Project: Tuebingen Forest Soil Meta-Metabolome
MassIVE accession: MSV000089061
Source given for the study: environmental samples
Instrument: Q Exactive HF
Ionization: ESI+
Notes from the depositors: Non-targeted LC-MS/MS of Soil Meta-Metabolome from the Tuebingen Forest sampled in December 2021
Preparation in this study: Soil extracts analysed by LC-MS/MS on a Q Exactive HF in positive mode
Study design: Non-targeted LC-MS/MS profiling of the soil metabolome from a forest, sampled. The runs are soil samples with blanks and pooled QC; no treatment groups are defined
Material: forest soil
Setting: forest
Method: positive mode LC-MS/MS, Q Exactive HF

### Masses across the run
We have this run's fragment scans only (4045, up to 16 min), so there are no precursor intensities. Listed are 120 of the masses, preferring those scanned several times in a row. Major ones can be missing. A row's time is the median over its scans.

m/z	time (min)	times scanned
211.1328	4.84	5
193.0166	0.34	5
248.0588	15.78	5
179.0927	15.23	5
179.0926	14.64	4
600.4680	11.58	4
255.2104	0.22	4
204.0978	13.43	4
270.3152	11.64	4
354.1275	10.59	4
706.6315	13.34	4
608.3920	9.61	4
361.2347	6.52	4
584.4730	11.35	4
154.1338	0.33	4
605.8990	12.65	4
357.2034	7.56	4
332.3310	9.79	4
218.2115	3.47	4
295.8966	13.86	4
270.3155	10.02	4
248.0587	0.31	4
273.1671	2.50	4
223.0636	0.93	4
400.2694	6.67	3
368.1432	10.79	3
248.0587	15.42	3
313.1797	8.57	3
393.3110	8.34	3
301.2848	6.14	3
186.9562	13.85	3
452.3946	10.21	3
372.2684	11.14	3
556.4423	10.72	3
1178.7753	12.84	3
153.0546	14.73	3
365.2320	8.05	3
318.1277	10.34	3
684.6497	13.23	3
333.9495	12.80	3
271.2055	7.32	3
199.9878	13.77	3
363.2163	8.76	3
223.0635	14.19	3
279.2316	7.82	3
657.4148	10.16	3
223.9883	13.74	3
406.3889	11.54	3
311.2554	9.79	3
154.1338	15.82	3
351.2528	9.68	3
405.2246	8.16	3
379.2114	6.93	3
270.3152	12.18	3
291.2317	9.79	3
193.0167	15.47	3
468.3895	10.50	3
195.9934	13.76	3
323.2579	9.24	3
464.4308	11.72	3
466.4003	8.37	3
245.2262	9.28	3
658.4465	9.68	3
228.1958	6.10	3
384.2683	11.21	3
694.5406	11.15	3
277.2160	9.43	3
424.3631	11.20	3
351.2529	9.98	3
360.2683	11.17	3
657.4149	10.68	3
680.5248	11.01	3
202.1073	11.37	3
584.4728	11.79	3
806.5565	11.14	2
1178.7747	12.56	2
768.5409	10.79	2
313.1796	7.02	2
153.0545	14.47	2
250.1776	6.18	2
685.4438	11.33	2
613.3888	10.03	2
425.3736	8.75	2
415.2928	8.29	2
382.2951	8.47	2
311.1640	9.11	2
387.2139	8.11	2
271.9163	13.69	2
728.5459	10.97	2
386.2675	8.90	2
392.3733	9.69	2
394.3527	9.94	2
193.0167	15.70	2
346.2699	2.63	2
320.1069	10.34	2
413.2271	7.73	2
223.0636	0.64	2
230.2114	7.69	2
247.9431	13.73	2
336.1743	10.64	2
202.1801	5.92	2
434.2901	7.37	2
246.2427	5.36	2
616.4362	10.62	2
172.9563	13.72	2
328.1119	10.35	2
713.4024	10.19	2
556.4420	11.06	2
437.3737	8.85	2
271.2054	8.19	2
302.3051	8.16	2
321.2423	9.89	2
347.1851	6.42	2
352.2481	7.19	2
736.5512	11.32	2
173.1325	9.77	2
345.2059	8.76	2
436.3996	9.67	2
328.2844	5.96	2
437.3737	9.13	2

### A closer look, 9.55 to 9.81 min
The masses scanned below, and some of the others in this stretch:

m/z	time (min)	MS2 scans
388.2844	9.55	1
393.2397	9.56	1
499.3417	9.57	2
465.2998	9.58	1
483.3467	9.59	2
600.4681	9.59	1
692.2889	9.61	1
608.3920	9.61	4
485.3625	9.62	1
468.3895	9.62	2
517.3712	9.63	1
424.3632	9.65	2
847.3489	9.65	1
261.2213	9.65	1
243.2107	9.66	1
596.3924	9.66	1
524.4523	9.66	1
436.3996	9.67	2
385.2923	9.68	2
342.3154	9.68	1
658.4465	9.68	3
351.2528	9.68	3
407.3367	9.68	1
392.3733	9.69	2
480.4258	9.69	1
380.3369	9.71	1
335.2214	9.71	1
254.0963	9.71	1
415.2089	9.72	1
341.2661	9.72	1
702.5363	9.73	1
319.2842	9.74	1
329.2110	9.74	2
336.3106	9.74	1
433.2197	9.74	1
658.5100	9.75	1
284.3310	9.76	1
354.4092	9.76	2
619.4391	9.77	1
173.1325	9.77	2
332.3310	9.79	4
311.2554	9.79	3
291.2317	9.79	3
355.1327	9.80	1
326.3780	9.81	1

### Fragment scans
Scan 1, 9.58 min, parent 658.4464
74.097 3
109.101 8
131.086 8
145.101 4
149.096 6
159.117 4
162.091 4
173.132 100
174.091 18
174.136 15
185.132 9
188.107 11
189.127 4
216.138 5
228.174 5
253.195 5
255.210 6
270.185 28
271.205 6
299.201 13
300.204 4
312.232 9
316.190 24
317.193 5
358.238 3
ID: Candidate ion formulas, none certain: C42H60NO5+ 0.59. Assuming C42H60NO5+: fragment formulas: 316.190 C19H26NO3+, 312.232 C21H30NO+, 299.201 C20H27O2+, 271.205 C19H27O+, 270.185 C18H24NO+, 255.210 C19H27+, 253.195 C19H25+, 228.174 C16H22N+, 216.138 C14H18NO+, 188.107 C12H14NO+, 185.132 C14H17+, 174.091 C11H12NO+, 173.132 C13H17+, 162.091 C10H12NO+, 159.117 C12H15+, 149.096 C10H13O+, 145.101 C11H13+, 131.086 C10H11+, 109.101 C8H13+. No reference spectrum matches.

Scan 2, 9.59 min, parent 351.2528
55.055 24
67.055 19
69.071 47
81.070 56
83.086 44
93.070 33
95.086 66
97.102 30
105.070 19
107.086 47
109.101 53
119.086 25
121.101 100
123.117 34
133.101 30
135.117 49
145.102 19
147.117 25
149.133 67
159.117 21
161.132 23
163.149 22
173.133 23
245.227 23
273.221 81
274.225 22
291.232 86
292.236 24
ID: Likely formula C21H34O4 ([M+H]+, ion C21H35O4+).
Peak assignments:
  m/z 55.055 C4H7+
  m/z 67.055 C5H7+
  m/z 69.071 C5H9+
  m/z 81.070 C6H9+
  m/z 83.086 C6H11+
  m/z 93.070 C7H9+
  m/z 95.086 C7H11+
  m/z 97.102 C7H13+
  m/z 105.070 C8H9+
  m/z 107.086 C8H11+
  m/z 109.101 C8H13+
  m/z 119.086 C9H11+
  m/z 123.117 C9H15+
  m/z 135.117 C10H15+
  m/z 145.102 C11H13+
  m/z 147.117 C11H15+
  m/z 149.133 C11H17+
  m/z 159.117 C12H15+ (C9H20O4 lost)
  m/z 161.132 C12H17+ (C9H18O4 lost)
  m/z 163.149 C12H19+ (C9H16O4 lost)
  m/z 173.133 C13H17+ (C8H18O4 lost)
  m/z 245.227 C18H29+ (C3H6O4 lost)
  m/z 273.221 C19H29O+ (C2H6O3 lost)
  m/z 291.232 C19H31O2+ (C2H4O2 lost)

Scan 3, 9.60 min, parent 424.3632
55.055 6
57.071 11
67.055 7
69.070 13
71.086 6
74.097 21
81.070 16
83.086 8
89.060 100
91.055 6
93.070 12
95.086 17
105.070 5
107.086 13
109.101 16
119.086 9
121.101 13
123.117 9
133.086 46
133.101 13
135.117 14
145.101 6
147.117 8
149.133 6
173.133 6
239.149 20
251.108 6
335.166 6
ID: Ion formula C22H50NO6+; adduct and structure open. Class: Organooxygen compounds. A better scan would help confirm this.
Peak assignments:
  m/z 55.055 C4H7+
  m/z 57.071 C4H9+
  m/z 67.055 C5H7+
  m/z 69.070 C5H9+
  m/z 71.086 C5H11+
  m/z 81.070 C6H9+
  m/z 83.086 C6H11+
  m/z 91.055 C7H7+
  m/z 93.070 C7H9+
  m/z 95.086 C7H11+
  m/z 105.070 C8H9+
  m/z 107.086 C8H11+
  m/z 109.101 C8H13+
  m/z 119.086 C9H11+
  m/z 123.117 C9H15+
  m/z 135.117 C10H15+
  m/z 145.101 C11H13+
  m/z 147.117 C11H15+
  m/z 149.133 C11H17+
  m/z 173.133 C13H17+
  m/z 239.149 C10H23O6+ (C12H27N lost)

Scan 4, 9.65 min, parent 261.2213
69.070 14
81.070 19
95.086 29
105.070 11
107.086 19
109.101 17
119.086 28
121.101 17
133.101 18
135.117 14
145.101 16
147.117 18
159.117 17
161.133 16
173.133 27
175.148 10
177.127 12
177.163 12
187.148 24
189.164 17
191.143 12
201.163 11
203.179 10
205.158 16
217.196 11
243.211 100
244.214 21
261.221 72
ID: Ion formula C18H29O+; adduct and structure open.
Peak assignments:
  m/z 69.070 C5H9+ (C13H20O lost)
  m/z 81.070 C6H9+ (C12H20O lost)
  m/z 95.086 C7H11+ (C11H18O lost)
  m/z 105.070 C8H9+ (C10H20O lost)
  m/z 107.086 C8H11+ (C10H18O lost)
  m/z 109.101 C8H13+ (C10H16O lost)
  m/z 119.086 C9H11+ (C9H18O lost)
  m/z 135.117 C10H15+ (C8H14O lost)
  m/z 145.101 C11H13+ (C7H16O lost)
  m/z 147.117 C11H15+ (C7H14O lost)
  m/z 159.117 C12H15+ (C6H14O lost)
  m/z 161.133 C12H17+ (C6H12O lost)
  m/z 173.133 C13H17+ (C5H12O lost)
  m/z 175.148 C13H19+ (C5H10O lost)
  m/z 177.127 C12H17O+ (C6H12 lost)
  m/z 177.163 C13H21+ (C5H8O lost)
  m/z 187.148 C14H19+ (C4H10O lost)
  m/z 189.164 C14H21+ (C4H8O lost)
  m/z 191.143 C13H19O+ (C5H10 lost)
  m/z 203.179 C15H23+ (C3H6O lost)
  m/z 205.158 C14H21O+ (C4H8 lost)
  m/z 217.196 C16H25+ (C2H4O lost)
  m/z 243.211 C18H27+ (H2O lost)
  m/z 261.221 precursor

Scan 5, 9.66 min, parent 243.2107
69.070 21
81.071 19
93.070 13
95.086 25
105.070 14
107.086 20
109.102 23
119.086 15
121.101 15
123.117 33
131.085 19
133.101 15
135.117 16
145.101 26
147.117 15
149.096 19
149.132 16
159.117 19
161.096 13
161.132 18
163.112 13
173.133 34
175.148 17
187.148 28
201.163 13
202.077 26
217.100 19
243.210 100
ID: Ion formula C18H27+; adduct and structure open. May be an in-source fragment.
Peak assignments:
  m/z 69.070 C5H9+ (C13H18 lost)
  m/z 81.071 C6H9+ (C12H18 lost)
  m/z 93.070 C7H9+ (C11H18 lost)
  m/z 95.086 C7H11+ (C11H16 lost)
  m/z 105.070 C8H9+ (C10H18 lost)
  m/z 107.086 C8H11+ (C10H16 lost)
  m/z 109.102 C8H13+ (C10H14 lost)
  m/z 119.086 C9H11+ (C9H16 lost)
  m/z 123.117 C9H15+ (C9H12 lost)
  m/z 131.085 C10H11+ (C8H16 lost)
  m/z 135.117 C10H15+ (C8H12 lost)
  m/z 145.101 C11H13+ (C7H14 lost)
  m/z 147.117 C11H15+ (C7H12 lost)
  m/z 149.132 C11H17+ (C7H10 lost)
  m/z 159.117 C12H15+ (C6H12 lost)
  m/z 161.132 C12H17+ (C6H10 lost)
  m/z 173.133 C13H17+ (C5H10 lost)
  m/z 175.148 C13H19+ (C5H8 lost)
  m/z 187.148 C14H19+ (C4H8 lost)
  m/z 201.163 C15H21+ (C3H6 lost)
  m/z 243.210 precursor

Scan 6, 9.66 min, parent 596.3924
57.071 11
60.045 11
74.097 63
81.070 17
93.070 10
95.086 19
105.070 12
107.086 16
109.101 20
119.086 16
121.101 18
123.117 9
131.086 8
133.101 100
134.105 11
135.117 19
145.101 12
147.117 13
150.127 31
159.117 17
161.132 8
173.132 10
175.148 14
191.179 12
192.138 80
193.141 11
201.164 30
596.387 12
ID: Ion formula probably C34H55NNaO6+. This ion alone may not settle the call.
Peak assignments:
  m/z 57.071 C4H9+
  m/z 60.045 C2H6NO+
  m/z 74.097 C4H12N+
  m/z 81.070 C6H9+
  m/z 93.070 C7H9+
  m/z 95.086 C7H11+
  m/z 105.070 C8H9+
  m/z 107.086 C8H11+
  m/z 109.101 C8H13+
  m/z 119.086 C9H11+
  m/z 123.117 C9H15+
  m/z 131.086 C10H11+
  m/z 135.117 C10H15+
  m/z 145.101 C11H13+
  m/z 147.117 C11H15+
  m/z 150.127 C10H16N+
  m/z 159.117 C12H15+
  m/z 161.132 C12H17+
  m/z 173.132 C13H17+
  m/z 175.148 C13H19+
  m/z 191.179 C14H23+
  m/z 192.138 C12H18NO+
  m/z 201.164 C15H21+
  m/z 596.387 precursor

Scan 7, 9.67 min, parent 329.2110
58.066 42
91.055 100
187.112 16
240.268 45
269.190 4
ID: Likely formula C21H28O3 ([M+H]+, ion C21H29O3+).
Possible structures for C21H28O3 [M+H]+ (probability):
  methyl 7-oxodehydroabietate, COC(=O)C1(C)CCCC2(C)c3ccc(C(C)C)cc3C(=O)CC12 (17%)
  COC(=O)C1(C)CCCC2(C)c3cc(O)c(C(C)C)cc3C=CC12 (5%)
  other (78%)
Peak assignments:
  m/z 91.055 C7H7+
  m/z 187.112 C13H15O+ (C8H14O2 lost)

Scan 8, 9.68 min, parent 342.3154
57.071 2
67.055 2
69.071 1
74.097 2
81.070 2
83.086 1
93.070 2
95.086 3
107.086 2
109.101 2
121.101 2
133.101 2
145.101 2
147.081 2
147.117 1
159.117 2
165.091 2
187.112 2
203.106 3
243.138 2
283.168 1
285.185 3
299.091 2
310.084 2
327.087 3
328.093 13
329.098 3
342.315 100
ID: Low-mass fragments fit 147.117 C11H15+, 109.101 C8H13+, 107.086 C8H11+, 95.086 C7H11+, 93.070 C7H9+, 83.086 C6H11+, 81.070 C6H9+, 74.097 C4H12N+, 67.055 C5H7+. Formula: undetermined. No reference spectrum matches.

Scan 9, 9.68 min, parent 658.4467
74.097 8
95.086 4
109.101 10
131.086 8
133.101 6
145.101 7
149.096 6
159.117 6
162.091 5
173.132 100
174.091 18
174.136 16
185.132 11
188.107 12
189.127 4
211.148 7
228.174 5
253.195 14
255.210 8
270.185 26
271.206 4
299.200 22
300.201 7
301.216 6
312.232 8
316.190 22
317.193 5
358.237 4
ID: Candidate ion formulas, none certain: C42H60NO5+ 0.61. Assuming C42H60NO5+: assigned product ions: 358.237 C22H32NO3+, 316.190 C19H26NO3+, 312.232 C21H30NO+, 301.216 C20H29O2+, 299.200 C20H27O2+, 271.206 C19H27O+, 270.185 C18H24NO+, 255.210 C19H27+, 253.195 C19H25+, 228.174 C16H22N+, 211.148 C16H19+, 189.127 C13H17O+, 188.107 C12H14NO+, 185.132 C14H17+, 174.091 C11H12NO+, 173.132 C13H17+, 162.091 C10H12NO+, 159.117 C12H15+, 149.096 C10H13O+, 145.101 C11H13+, 131.086 C10H11+, 109.101 C8H13+, 95.086 C7H11+, 74.097 C4H12N+. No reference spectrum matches.

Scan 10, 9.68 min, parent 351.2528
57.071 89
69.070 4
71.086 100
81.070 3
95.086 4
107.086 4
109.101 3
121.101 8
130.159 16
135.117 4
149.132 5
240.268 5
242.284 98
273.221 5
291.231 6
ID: Tentatively C=C1CCC2C(C)(C(=O)OC)CCCC2(C)C1CCC(C)CC(=O)O or a related isomer (C21H34O4, [M+H]+).
Peak assignments:
  m/z 57.071 C4H9+
  m/z 71.086 C5H11+
  m/z 149.132 C11H17+
  m/z 273.221 C19H29O+ (C2H6O3 lost)
  m/z 291.231 C19H31O2+ (C2H4O2 lost)

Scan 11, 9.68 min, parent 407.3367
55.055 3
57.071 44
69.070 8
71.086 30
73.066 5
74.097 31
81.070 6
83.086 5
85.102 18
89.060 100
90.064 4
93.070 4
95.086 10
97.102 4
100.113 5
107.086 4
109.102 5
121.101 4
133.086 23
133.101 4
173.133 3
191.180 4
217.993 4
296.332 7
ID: Likely Laureth-5, CCCCCCCCCCCCOCCOCCOCCOCCOCCO or a close isomer (C22H46O6, [M+H]+). Class: Organooxygen compounds.
Peak assignments:
  m/z 57.071 C4H9+
  m/z 69.070 C5H9+
  m/z 71.086 C5H11+
  m/z 73.066 C4H9O+
  m/z 81.070 C6H9+
  m/z 83.086 C6H11+
  m/z 85.102 C6H13+
  m/z 95.086 C7H11+
  m/z 107.086 C8H11+
  m/z 109.102 C8H13+

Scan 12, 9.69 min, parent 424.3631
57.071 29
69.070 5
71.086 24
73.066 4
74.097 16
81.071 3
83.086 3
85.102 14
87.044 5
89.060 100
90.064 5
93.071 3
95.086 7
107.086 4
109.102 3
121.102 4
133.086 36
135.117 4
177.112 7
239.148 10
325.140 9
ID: Appears at about the same time as scan 11, and the two masses fit one molecule, C22H46O6, as [M+H]+ there and [M+NH4]+ here. Tentatively Laureth-5, CCCCCCCCCCCCOCCOCCOCCOCCOCCO or a related isomer (C22H46O6, [M+NH4]+). Class: Organooxygen compounds.
Peak assignments:
  m/z 57.071 C4H9+
  m/z 69.070 C5H9+
  m/z 71.086 C5H11+
  m/z 73.066 C4H9O+
  m/z 85.102 C6H13+
  m/z 87.044 C4H7O2+
  m/z 95.086 C7H11+
  m/z 135.117 C10H15+

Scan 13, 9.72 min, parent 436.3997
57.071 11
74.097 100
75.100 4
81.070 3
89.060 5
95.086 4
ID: Ion formula C24H54NO5+; adduct and structure open. Class: Organooxygen compounds. A better scan would help confirm this.
Peak assignments:
  m/z 57.071 C4H9+

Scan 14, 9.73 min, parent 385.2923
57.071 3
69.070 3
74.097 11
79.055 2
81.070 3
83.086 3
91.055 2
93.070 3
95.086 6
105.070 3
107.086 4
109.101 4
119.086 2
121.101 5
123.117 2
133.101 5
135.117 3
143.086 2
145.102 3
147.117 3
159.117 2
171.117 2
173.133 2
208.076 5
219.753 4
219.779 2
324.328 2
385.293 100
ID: Likely formula C20H42O5 ([M+Na]+, ion C20H42NaO5+). This ion alone may not settle the call.
Peak assignments:
  m/z 57.071 C4H9+
  m/z 69.070 C5H9+
  m/z 79.055 C6H7+
  m/z 81.070 C6H9+
  m/z 83.086 C6H11+
  m/z 91.055 C7H7+
  m/z 93.070 C7H9+
  m/z 95.086 C7H11+
  m/z 105.070 C8H9+
  m/z 107.086 C8H11+
  m/z 109.101 C8H13+
  m/z 119.086 C9H11+
  m/z 123.117 C9H15+
  m/z 135.117 C10H15+
  m/z 145.102 C11H13+
  m/z 147.117 C11H15+
  m/z 159.117 C12H15+
  m/z 173.133 C13H17+
  m/z 385.293 precursor

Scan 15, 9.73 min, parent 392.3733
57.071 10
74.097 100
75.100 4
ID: Ion formula probably C22H50NO4+.
Peak assignments:
  m/z 57.071 C4H9+

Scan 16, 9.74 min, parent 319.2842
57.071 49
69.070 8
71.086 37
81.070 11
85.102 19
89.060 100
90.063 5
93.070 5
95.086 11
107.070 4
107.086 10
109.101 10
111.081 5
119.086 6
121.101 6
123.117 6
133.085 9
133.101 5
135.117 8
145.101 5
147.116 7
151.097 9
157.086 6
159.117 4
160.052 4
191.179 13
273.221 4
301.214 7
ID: Likely Triethylene Glycol Monododecyl Ether, CCCCCCCCCCCCOCCOCCOCCO or a close isomer (C18H38O4, [M+H]+). Class: Organooxygen compounds.
Peak assignments:
  m/z 57.071 C4H9+
  m/z 69.070 C5H9+
  m/z 71.086 C5H11+
  m/z 81.070 C6H9+
  m/z 85.102 C6H13+
  m/z 93.070 C7H9+
  m/z 95.086 C7H11+
  m/z 107.070 C4H11O3+
  m/z 107.086 C8H11+
  m/z 109.101 C8H13+
  m/z 111.081 C7H11O+
  m/z 119.086 C9H11+
  m/z 123.117 C9H15+
  m/z 135.117 C10H15+
  m/z 147.116 C11H15+
  m/z 151.097 C6H15O4+ (C12H24 lost)

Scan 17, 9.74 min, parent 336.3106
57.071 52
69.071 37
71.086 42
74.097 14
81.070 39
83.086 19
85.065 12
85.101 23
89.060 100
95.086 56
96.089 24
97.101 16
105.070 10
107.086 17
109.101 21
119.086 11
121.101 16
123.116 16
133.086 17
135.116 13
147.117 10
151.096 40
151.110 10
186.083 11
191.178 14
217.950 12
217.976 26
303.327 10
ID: Comes out with scan 16, and the two masses fit one molecule, C18H38O4, as [M+H]+ there and [M+NH4]+ here. The ion is then C18H42NO4+.
Peak assignments:
  m/z 57.071 C4H9+
  m/z 69.071 C5H9+
  m/z 71.086 C5H11+
  m/z 81.070 C6H9+
  m/z 83.086 C6H11+
  m/z 85.065 C5H9O+
  m/z 85.101 C6H13+
  m/z 95.086 C7H11+
  m/z 97.101 C7H13+
  m/z 105.070 C8H9+
  m/z 107.086 C8H11+
  m/z 109.101 C8H13+
  m/z 119.086 C9H11+
  m/z 123.116 C9H15+
  m/z 135.116 C10H15+
  m/z 147.117 C11H15+
  m/z 151.096 C6H15O4+ (C12H27N lost)

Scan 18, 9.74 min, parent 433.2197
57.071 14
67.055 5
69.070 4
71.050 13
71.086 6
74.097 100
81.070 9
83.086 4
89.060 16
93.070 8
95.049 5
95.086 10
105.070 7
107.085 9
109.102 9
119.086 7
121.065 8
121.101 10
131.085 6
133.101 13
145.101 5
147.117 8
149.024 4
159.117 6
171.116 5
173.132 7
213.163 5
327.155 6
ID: Ion formula probably C22H34NaO7+. This ion alone may not settle the call. Some main peaks are unassigned, so the spectrum may be mixed.

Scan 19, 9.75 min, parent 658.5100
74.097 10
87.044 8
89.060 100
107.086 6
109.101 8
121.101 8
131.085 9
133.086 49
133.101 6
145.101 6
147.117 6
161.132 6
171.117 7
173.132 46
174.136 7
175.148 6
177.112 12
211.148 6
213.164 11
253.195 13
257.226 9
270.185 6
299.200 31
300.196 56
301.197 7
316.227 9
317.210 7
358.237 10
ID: Ion formula probably C33H72NO11+.
Peak assignments:
  m/z 87.044 C4H7O2+
  m/z 89.060 C4H9O2+
  m/z 107.086 C8H11+
  m/z 109.101 C8H13+
  m/z 131.085 C10H11+
  m/z 145.101 C11H13+
  m/z 147.117 C11H15+
  m/z 161.132 C12H17+
  m/z 171.117 C13H15+
  m/z 173.132 C13H17+
  m/z 175.148 C13H19+
  m/z 177.112 C8H17O4+
  m/z 211.148 C16H19+
  m/z 213.164 C16H21+
  m/z 253.195 C19H25+
  m/z 257.226 C19H29+
  m/z 270.185 C18H24NO+
  m/z 299.200 C20H27O2+
  m/z 300.196 C19H26NO2+
  m/z 316.227 C20H30NO2+
  m/z 358.237 C22H32NO3+

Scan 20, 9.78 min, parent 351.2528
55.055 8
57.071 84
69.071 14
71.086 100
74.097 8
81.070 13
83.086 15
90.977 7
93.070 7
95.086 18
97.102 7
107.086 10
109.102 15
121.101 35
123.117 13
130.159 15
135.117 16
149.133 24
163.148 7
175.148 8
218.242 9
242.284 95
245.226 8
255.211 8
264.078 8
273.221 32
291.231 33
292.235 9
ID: Tentatively C=C1CCC2C(C)(C(=O)OC)CCCC2(C)C1CCC(C)CC(=O)O or a related isomer (C21H34O4, [M+H]+).
Peak assignments:
  m/z 55.055 C4H7+
  m/z 57.071 C4H9+
  m/z 69.071 C5H9+
  m/z 71.086 C5H11+
  m/z 81.070 C6H9+
  m/z 83.086 C6H11+
  m/z 93.070 C7H9+
  m/z 95.086 C7H11+
  m/z 97.102 C7H13+
  m/z 107.086 C8H11+
  m/z 109.102 C8H13+
  m/z 123.117 C9H15+
  m/z 135.117 C10H15+
  m/z 149.133 C11H17+
  m/z 163.148 C12H19+ (C9H16O4 lost)
  m/z 175.148 C13H19+ (C8H16O4 lost)
  m/z 245.226 C18H29+ (C3H6O4 lost)
  m/z 255.211 C19H27+
  m/z 273.221 C19H29O+ (C2H6O3 lost)
  m/z 291.231 C19H31O2+ (C2H4O2 lost)

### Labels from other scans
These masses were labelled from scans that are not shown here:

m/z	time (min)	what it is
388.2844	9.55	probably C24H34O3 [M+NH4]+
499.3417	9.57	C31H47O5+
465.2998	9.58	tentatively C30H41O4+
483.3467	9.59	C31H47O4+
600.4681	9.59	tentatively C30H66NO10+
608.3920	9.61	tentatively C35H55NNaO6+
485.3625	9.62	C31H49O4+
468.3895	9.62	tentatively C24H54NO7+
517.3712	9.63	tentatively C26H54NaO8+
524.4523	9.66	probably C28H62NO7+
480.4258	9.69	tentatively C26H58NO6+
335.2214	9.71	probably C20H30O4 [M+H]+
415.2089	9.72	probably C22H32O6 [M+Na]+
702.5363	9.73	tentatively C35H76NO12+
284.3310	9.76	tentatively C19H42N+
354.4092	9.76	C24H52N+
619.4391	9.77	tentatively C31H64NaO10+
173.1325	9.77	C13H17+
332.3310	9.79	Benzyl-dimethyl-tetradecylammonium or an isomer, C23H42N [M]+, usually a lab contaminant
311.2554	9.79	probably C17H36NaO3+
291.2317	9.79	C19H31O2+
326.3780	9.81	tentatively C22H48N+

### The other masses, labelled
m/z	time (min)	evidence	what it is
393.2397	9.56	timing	probably [M+Na]+ of the molecule that gives 388.2844 (C24H34O3)
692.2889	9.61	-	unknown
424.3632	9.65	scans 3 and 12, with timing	probably [M+NH4]+ of the molecule that gives 407.3367 (likely Laureth-5 or an isomer), usually a lab contaminant
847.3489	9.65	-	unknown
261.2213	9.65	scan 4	C18H29O+
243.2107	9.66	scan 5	probably C18H27+
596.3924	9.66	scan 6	tentatively C34H55NNaO6+
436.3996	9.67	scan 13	probably C24H54NO5+
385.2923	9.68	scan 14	probably C20H42O5 [M+Na]+
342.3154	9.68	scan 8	unknown
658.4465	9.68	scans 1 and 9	unknown
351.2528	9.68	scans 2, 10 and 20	tentatively C=C1CCC2C(C)(C(=O)OC)CCCC2(C)C1CCC(C)CC(=O)O or an isomer, C21H34O4 [M+H]+
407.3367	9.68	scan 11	likely Laureth-5 or an isomer, C22H46O6 [M+H]+, usually a lab contaminant
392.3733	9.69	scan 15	tentatively C22H50NO4+
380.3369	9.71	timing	probably [M+NH4]+ of the molecule that gives 385.2923 (C20H42O5)
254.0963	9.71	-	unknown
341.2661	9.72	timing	probably [M+Na]+ of the molecule that gives 319.2842 (likely Triethylene Glycol Monododecyl Ether or an isomer), usually a lab contaminant
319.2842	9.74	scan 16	likely Triethylene Glycol Monododecyl Ether or an isomer, C18H38O4 [M+H]+, usually a lab contaminant
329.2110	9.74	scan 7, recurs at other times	probably C21H28O3 [M+H]+ (perhaps background, or a peak's tail)
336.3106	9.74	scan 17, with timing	probably [M+NH4]+ of the molecule that gives 319.2842 (likely Triethylene Glycol Monododecyl Ether or an isomer), usually a lab contaminant
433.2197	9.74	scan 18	tentatively C22H34NaO7+ (the spectrum may be mixed)
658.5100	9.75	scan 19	tentatively C33H72NO11+
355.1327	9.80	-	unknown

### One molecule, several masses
- At 9.55 min, 2 masses probably come from one molecule, C24H34O3: 388.2844 [M+NH4]+ and 393.2397 [M+Na]+.
- At 9.68 min, 2 masses probably come from one molecule, C20H42O5: 385.2923 [M+Na]+ and 380.3369 [M+NH4]+.
- At 9.68 min, 2 masses probably come from one molecule, likely Laureth-5 or an isomer (C22H46O6), usually a lab contaminant: 407.3367 [M+H]+ and 424.3632 [M+NH4]+.
- At 9.74 min, 3 masses probably come from one molecule, likely Triethylene Glycol Monododecyl Ether or an isomer (C18H38O4), usually a lab contaminant: 319.2842 [M+H]+, 341.2661 [M+Na]+ and 336.3106 [M+NH4]+.